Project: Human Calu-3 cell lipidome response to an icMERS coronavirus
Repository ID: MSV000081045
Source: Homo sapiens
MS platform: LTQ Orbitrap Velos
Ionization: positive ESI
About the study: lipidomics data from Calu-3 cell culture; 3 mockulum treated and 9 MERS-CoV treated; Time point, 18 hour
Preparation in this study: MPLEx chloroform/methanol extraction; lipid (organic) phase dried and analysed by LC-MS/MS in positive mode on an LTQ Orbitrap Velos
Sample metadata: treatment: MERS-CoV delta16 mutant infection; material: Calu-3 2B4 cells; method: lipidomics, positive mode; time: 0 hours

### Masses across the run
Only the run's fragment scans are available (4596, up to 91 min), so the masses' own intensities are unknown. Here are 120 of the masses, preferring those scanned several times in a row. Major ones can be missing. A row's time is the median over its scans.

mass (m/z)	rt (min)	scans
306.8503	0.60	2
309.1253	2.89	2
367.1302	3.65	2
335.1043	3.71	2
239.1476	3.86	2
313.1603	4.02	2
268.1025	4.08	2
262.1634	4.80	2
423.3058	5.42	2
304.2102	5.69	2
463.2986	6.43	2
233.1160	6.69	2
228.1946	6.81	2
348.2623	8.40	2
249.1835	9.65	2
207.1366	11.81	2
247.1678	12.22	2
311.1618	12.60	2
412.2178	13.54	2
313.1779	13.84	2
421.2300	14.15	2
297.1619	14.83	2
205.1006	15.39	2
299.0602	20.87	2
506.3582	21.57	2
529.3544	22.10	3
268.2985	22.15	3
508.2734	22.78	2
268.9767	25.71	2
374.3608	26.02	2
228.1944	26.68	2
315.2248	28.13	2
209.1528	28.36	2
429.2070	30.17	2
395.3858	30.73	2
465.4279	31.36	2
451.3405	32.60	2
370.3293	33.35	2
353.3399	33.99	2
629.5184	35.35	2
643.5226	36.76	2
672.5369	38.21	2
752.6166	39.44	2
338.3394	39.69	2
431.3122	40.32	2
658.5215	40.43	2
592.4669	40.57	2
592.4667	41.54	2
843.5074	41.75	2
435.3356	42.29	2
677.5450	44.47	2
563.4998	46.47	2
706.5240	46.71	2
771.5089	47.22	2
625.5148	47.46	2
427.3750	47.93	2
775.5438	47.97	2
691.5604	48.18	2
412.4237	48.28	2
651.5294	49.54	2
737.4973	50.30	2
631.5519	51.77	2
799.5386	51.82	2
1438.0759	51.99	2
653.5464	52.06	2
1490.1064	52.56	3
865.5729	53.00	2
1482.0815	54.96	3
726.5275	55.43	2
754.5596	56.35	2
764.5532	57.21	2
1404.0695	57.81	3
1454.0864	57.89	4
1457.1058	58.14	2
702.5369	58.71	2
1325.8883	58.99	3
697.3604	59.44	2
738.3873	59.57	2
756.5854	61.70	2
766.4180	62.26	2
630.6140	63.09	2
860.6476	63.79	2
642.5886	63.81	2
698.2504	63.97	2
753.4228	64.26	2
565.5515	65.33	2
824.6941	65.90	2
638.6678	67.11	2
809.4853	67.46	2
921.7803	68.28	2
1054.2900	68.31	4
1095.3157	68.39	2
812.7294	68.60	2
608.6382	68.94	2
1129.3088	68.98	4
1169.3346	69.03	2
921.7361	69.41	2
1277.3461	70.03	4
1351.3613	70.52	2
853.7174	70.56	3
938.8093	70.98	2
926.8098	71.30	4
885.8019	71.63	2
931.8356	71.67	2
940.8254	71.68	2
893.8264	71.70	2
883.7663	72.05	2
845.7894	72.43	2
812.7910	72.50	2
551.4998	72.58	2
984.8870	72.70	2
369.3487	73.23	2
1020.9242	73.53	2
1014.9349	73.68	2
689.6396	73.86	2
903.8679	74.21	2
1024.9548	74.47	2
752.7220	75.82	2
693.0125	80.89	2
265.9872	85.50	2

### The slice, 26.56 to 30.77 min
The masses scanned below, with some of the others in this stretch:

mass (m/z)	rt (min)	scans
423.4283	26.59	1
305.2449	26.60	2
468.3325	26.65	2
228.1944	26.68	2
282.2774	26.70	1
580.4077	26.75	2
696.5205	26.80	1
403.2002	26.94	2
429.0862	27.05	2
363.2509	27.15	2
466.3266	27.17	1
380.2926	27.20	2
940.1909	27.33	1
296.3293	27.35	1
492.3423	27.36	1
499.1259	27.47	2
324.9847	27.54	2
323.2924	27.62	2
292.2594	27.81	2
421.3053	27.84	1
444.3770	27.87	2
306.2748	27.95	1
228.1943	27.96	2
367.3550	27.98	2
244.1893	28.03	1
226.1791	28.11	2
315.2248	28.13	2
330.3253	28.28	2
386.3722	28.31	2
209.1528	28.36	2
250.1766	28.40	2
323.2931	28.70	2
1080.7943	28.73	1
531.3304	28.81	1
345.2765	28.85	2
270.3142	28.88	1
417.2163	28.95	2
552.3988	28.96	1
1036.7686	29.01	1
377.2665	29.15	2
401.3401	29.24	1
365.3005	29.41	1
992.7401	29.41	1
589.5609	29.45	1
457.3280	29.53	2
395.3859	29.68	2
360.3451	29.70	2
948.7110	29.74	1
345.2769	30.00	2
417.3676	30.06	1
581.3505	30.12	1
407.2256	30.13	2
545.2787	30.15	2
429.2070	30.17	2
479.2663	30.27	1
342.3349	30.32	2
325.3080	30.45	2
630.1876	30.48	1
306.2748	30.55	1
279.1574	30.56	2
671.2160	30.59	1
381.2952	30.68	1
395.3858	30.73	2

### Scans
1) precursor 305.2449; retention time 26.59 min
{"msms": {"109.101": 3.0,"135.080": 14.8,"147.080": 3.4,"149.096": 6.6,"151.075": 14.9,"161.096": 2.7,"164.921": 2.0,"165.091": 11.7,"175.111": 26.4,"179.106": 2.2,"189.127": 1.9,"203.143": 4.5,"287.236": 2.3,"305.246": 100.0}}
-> Composition C20H33O2+; not identified further.

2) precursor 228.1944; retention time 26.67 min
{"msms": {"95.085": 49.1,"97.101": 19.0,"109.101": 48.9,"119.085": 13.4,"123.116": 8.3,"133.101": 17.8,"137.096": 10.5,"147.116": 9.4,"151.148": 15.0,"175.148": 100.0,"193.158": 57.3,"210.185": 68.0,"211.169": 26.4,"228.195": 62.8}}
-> Composition C13H26NO2+; not identified further. Class: Fatty Acyls.

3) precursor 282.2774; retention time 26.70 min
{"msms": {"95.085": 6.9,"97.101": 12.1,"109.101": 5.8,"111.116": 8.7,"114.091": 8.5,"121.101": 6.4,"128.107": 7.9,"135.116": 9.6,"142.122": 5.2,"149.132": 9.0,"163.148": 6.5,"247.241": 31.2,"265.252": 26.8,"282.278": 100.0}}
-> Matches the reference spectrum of FA 18:1 amide: C18H35NO, ion [M+H]+.

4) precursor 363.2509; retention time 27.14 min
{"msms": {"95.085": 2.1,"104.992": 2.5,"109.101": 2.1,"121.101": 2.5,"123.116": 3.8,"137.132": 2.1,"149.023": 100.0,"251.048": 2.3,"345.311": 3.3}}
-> C22H35O4+; most likely C22H34O4 as [M+H]+. No structure assigned.
Ranked candidates for C22H34O4 [M+H]+: 0.09 Diheptyl phthalate, CCCCCCCOC(=O)c1ccccc1C(=O)OCCCCCCC; 0.05 2-tetradecoxycarbonylbenzoic acid, CCCCCCCCCCCCCCOC(=O)c1ccccc1C(=O)O; 0.04 Diisoheptyl phthalate, CC(C)CCCCOC(=O)c1ccccc1C(=O)OCCCCC(C)C; 0.82 none of these

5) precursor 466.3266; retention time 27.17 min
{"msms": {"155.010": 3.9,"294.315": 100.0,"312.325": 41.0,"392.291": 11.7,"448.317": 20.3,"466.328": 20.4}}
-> C23H49NO6P+; most likely C23H48NO6P as [M+H]+. No structure assigned. Class: Glycerophospholipids.

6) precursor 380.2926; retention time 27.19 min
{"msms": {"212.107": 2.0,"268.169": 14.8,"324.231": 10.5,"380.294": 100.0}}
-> C26H38NO+; most likely C26H37NO as [M+H]+. No structure assigned.
Ranked candidates for C26H37NO [M+H]+: 0.22 2-phenyl-N-(2,4,6-tritert-butylphenyl)acetamide, CC(C)(C)c1cc(C(C)(C)C)c(NC(=O)Cc2ccccc2)c(C(C)(C)C)c1; 0.04 Cc1ccc(C(=O)Nc2c(C(C)(C)C)cc(C(C)(C)C)cc2C(C)(C)C)cc1 (in silico); 0.74 none of these

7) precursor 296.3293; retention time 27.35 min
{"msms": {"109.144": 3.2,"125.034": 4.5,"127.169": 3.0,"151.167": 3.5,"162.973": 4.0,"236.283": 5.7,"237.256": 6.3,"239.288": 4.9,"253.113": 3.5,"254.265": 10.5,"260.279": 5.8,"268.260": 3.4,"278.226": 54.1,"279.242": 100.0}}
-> Tentative composition C20H42N+. Some main peaks are unassigned, so the spectrum may be mixed.

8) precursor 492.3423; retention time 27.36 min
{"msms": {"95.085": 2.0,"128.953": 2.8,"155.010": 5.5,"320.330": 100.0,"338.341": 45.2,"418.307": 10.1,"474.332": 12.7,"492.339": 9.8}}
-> [M+H]+ of LPE O-20:2, C25H50NO6P.

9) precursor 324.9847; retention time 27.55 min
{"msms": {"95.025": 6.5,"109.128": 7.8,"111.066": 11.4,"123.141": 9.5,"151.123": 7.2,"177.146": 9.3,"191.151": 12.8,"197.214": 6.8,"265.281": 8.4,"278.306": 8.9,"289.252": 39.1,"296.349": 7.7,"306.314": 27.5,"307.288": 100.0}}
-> Low-mass fragments fit 111.066 C4H7N4+. No confident formula. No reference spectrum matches.

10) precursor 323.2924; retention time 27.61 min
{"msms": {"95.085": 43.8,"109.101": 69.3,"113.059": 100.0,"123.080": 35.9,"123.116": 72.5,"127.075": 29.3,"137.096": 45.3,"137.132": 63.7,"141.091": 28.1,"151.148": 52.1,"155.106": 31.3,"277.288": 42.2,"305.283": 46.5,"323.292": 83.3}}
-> C21H39O2+; most likely C21H38O2 as [M+H]+. No structure assigned.
Ranked candidates for C21H38O2 [M+H]+: 0.16 3-Hexadecyl-5-methylfuran-2(5H)-one, CCCCCCCCCCCCCCCCC1=CC(C)OC1=O; 0.84 none of these

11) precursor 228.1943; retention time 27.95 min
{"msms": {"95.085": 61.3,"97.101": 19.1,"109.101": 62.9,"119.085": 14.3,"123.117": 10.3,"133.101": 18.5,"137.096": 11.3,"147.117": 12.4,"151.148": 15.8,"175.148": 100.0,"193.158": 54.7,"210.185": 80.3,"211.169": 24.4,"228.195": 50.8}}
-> Composition C13H26NO2+; not identified further.

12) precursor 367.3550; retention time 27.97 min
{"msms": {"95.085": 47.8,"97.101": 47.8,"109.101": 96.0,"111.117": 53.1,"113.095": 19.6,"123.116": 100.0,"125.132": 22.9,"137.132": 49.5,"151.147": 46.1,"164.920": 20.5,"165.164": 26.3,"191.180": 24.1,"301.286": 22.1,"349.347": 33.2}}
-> C24H47O2+; most likely C24H46O2 as [M+H]+. No structure assigned.

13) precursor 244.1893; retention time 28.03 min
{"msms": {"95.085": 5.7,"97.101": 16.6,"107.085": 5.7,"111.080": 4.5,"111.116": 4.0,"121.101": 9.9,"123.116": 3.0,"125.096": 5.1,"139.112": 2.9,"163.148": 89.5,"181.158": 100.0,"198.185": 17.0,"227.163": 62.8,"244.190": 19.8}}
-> Composition C13H26NO3+; not identified further.

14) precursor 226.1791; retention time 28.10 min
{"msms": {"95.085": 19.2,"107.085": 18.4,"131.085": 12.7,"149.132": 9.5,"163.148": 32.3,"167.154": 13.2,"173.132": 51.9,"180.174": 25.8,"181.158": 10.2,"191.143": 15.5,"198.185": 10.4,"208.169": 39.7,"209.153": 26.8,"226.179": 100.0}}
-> Composition C13H24NO2+; not identified further.

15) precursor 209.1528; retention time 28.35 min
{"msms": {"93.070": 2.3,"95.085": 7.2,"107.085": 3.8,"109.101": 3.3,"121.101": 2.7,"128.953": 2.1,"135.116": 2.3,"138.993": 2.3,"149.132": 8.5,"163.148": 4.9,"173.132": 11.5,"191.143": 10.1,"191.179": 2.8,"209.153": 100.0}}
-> C13H21O2+; most likely C13H20O2 as [M+H]+. No structure assigned.

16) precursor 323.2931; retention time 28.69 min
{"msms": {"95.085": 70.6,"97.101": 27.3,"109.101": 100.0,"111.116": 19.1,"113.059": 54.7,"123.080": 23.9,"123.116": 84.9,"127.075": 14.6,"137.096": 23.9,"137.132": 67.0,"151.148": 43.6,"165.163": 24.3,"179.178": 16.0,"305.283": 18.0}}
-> C21H39O2+; most likely C21H38O2 as [M+H]+. No structure assigned.
Ranked candidates for C21H38O2 [M+H]+: 0.16 3-Hexadecyl-5-methylfuran-2(5H)-one, CCCCCCCCCCCCCCCCC1=CC(C)OC1=O; 0.84 none of these

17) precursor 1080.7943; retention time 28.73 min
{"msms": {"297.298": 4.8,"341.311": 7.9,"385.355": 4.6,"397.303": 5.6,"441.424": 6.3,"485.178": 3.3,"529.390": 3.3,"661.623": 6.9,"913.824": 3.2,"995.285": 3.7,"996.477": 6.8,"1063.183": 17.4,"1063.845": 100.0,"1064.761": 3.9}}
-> Tentative composition C54H114NO19+. A better scan would help confirm this. Some main peaks are unassigned, so the spectrum may be mixed.

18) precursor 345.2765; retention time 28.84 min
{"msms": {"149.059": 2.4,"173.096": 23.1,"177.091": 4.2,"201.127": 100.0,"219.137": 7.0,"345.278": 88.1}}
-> Composition C23H37O2+; not identified further.

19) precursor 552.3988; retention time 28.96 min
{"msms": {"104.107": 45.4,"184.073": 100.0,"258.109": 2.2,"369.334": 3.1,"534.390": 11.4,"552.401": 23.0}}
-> [M+H]+ of LPC 20:0, C28H58NO7P (rule-based lipid annotation).

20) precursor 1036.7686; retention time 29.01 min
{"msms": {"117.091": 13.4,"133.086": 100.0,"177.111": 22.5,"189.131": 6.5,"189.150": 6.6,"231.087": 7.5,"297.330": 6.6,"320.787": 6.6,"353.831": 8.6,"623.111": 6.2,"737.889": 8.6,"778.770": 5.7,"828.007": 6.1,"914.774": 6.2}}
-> Low-mass fragments fit 133.086 C6H13O3+, 117.091 C6H13O2+. Possible markers: 133.086 (polyethylene glycol unit). No confident formula. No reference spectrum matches.

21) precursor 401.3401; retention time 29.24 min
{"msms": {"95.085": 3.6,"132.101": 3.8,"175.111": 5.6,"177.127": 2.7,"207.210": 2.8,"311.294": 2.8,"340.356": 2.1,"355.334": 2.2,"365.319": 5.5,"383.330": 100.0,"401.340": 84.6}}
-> Composition C27H45O2+; not identified further. Class: Steroids and steroid derivatives.

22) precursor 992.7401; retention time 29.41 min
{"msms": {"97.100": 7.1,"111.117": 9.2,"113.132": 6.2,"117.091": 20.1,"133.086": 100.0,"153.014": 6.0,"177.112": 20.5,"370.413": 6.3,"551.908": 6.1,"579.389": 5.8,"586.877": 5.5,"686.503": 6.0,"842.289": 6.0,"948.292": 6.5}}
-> C50H106NO17+; most likely C50H102O17 as [M+NH4]+. No structure assigned.
Ranked candidates for C50H102O17 [M+NH4]+: 0.50 CCCCCCCCCCCCCCCCCCOCCOCCOCCOCCOCCOCCOCCOCCOCCOCCOCCOCCOCCOCCOCCOCCO; 0.05 CC(C)CCCCCCCCCCCCCCCOCCOCCOCCOCCOCCOCCOCCOCCOCCOCCOCCOCCOCCOCCOCCOCCO; 0.45 none of these

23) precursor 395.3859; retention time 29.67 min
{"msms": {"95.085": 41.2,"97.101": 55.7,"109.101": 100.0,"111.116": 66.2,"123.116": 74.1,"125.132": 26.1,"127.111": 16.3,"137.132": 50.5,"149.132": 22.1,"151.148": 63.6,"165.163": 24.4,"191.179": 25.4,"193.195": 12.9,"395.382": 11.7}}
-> C26H51O2+; most likely C26H50O2 as [M+H]+. No structure assigned.

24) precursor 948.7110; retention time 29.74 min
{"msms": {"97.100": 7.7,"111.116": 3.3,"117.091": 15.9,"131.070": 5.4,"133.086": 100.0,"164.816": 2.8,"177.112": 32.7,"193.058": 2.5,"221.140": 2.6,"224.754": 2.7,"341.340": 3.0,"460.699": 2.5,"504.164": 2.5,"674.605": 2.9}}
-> Tentatively CCCCCCCCCCCCCCCCCCOCCOCCOCCOCCOCCOCCOCCOCCOCCOCCOCCOCCOCCOCCOCCO or a related isomer (C48H98O16, [M+NH4]+). Class: Organooxygen compounds.

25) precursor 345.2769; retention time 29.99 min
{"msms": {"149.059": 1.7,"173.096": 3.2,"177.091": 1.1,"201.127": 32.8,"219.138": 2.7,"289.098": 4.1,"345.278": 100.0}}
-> Composition C23H37O2+; not identified further.

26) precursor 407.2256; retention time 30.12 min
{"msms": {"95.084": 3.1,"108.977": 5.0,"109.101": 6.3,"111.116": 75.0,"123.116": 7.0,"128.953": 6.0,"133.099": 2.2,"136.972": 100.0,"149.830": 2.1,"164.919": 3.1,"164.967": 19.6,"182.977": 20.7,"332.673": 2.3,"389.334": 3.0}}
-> C20H39O4S2+; most likely C20H38O4S2 as [M+H]+. No structure assigned.
Ranked candidates for C20H38O4S2 [M+H]+: 0.26 CCCCC(CC)COC(=O)CSSCC(=O)OCC(CC)CCCC; 0.12 CC(C)CCCCCOC(=O)CSSCC(=O)OCCCCCC(C)C; 0.06 octyl 2-[(2-octoxy-2-oxoethyl)disulfanyl]acetate, CCCCCCCCOC(=O)CSSCC(=O)OCCCCCCCC; 0.56 none of these

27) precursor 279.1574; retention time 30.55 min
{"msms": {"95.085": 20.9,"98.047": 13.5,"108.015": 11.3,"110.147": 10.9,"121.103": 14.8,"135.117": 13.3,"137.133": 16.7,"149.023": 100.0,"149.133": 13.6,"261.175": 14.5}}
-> C16H23O4+; most likely C16H22O4 as [M+H]+. No structure assigned.
Ranked candidates for C16H22O4 [M+H]+: 0.25 Dibutyl phthalate, CCCCOC(=O)c1ccccc1C(=O)OCCCC; 0.75 none of these

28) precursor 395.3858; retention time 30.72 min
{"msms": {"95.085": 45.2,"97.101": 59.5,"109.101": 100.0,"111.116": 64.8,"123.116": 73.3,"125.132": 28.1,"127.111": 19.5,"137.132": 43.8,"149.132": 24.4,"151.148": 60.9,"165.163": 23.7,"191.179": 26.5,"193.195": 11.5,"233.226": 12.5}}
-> C26H51O2+; most likely C26H50O2 as [M+H]+. No structure assigned.

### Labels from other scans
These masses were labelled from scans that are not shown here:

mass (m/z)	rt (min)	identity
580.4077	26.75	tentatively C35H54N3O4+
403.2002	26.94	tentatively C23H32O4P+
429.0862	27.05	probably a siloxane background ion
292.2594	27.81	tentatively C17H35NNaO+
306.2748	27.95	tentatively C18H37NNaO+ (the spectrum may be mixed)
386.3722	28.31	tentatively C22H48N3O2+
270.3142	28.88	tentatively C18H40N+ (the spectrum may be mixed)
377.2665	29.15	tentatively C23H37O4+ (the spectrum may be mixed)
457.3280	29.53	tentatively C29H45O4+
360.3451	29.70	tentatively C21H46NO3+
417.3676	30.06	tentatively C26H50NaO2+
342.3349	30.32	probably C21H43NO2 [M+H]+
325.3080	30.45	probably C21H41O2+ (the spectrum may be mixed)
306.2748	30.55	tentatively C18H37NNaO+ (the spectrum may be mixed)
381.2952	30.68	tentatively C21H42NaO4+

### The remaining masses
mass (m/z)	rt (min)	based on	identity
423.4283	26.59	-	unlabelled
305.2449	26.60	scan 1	C20H33O2+
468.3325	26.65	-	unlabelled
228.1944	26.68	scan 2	C13H26NO2+
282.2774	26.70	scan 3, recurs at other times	putatively FA 18:1 amide, C18H35NO [M+H]+, usually a lab contaminant (perhaps background, or a peak's tail)
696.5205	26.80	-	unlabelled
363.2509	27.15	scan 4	probably C22H34O4 [M+H]+
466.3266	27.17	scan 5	probably C23H48NO6P [M+H]+
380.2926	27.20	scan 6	probably C26H37NO [M+H]+
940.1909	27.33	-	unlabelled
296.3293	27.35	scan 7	tentatively C20H42N+ (the spectrum may be mixed)
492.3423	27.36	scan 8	LPE O-20:2, C25H50NO6P [M+H]+
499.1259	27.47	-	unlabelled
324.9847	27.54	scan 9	unlabelled
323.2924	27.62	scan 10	probably C21H38O2 [M+H]+
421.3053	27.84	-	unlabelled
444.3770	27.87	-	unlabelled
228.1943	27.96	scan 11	C13H26NO2+
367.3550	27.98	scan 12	probably C24H46O2 [M+H]+
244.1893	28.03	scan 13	C13H26NO3+
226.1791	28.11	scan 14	C13H24NO2+
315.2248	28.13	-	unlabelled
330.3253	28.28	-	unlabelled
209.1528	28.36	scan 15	probably C13H20O2 [M+H]+
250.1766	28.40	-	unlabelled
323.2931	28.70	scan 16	probably C21H38O2 [M+H]+
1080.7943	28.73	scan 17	tentatively C54H114NO19+ (the spectrum may be mixed)
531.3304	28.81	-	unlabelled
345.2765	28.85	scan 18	C23H37O2+
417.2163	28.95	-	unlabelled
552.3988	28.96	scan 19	LPC 20:0, C28H58NO7P [M+H]+
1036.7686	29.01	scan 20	unlabelled
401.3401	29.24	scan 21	C27H45O2+
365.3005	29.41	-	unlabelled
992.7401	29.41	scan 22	probably C50H102O17 [M+NH4]+
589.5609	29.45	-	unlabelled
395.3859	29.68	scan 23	probably C26H50O2 [M+H]+
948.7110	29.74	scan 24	tentatively CCCCCCCCCCCCCCCCCCOCCOCCOCCOCCOCCOCCOCCOCCOCCOCCOCCOCCOCCOCCOCCO or an isomer, C48H98O16 [M+NH4]+, usually a lab contaminant
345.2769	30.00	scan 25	C23H37O2+
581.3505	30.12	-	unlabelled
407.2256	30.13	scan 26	probably C20H38O4S2 [M+H]+
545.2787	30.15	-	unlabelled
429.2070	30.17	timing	probably [M+Na]+ of the molecule that gives 407.2256 (C20H38O4S2)
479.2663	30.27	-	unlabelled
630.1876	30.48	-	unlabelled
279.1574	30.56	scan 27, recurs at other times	probably C16H22O4 [M+H]+ (perhaps background, or a peak's tail)
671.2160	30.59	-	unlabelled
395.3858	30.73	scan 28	probably C26H50O2 [M+H]+

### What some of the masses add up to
- At 30.13 min, 2 masses probably come from one molecule, C20H38O4S2: 407.2256 [M+H]+ and 429.2070 [M+Na]+.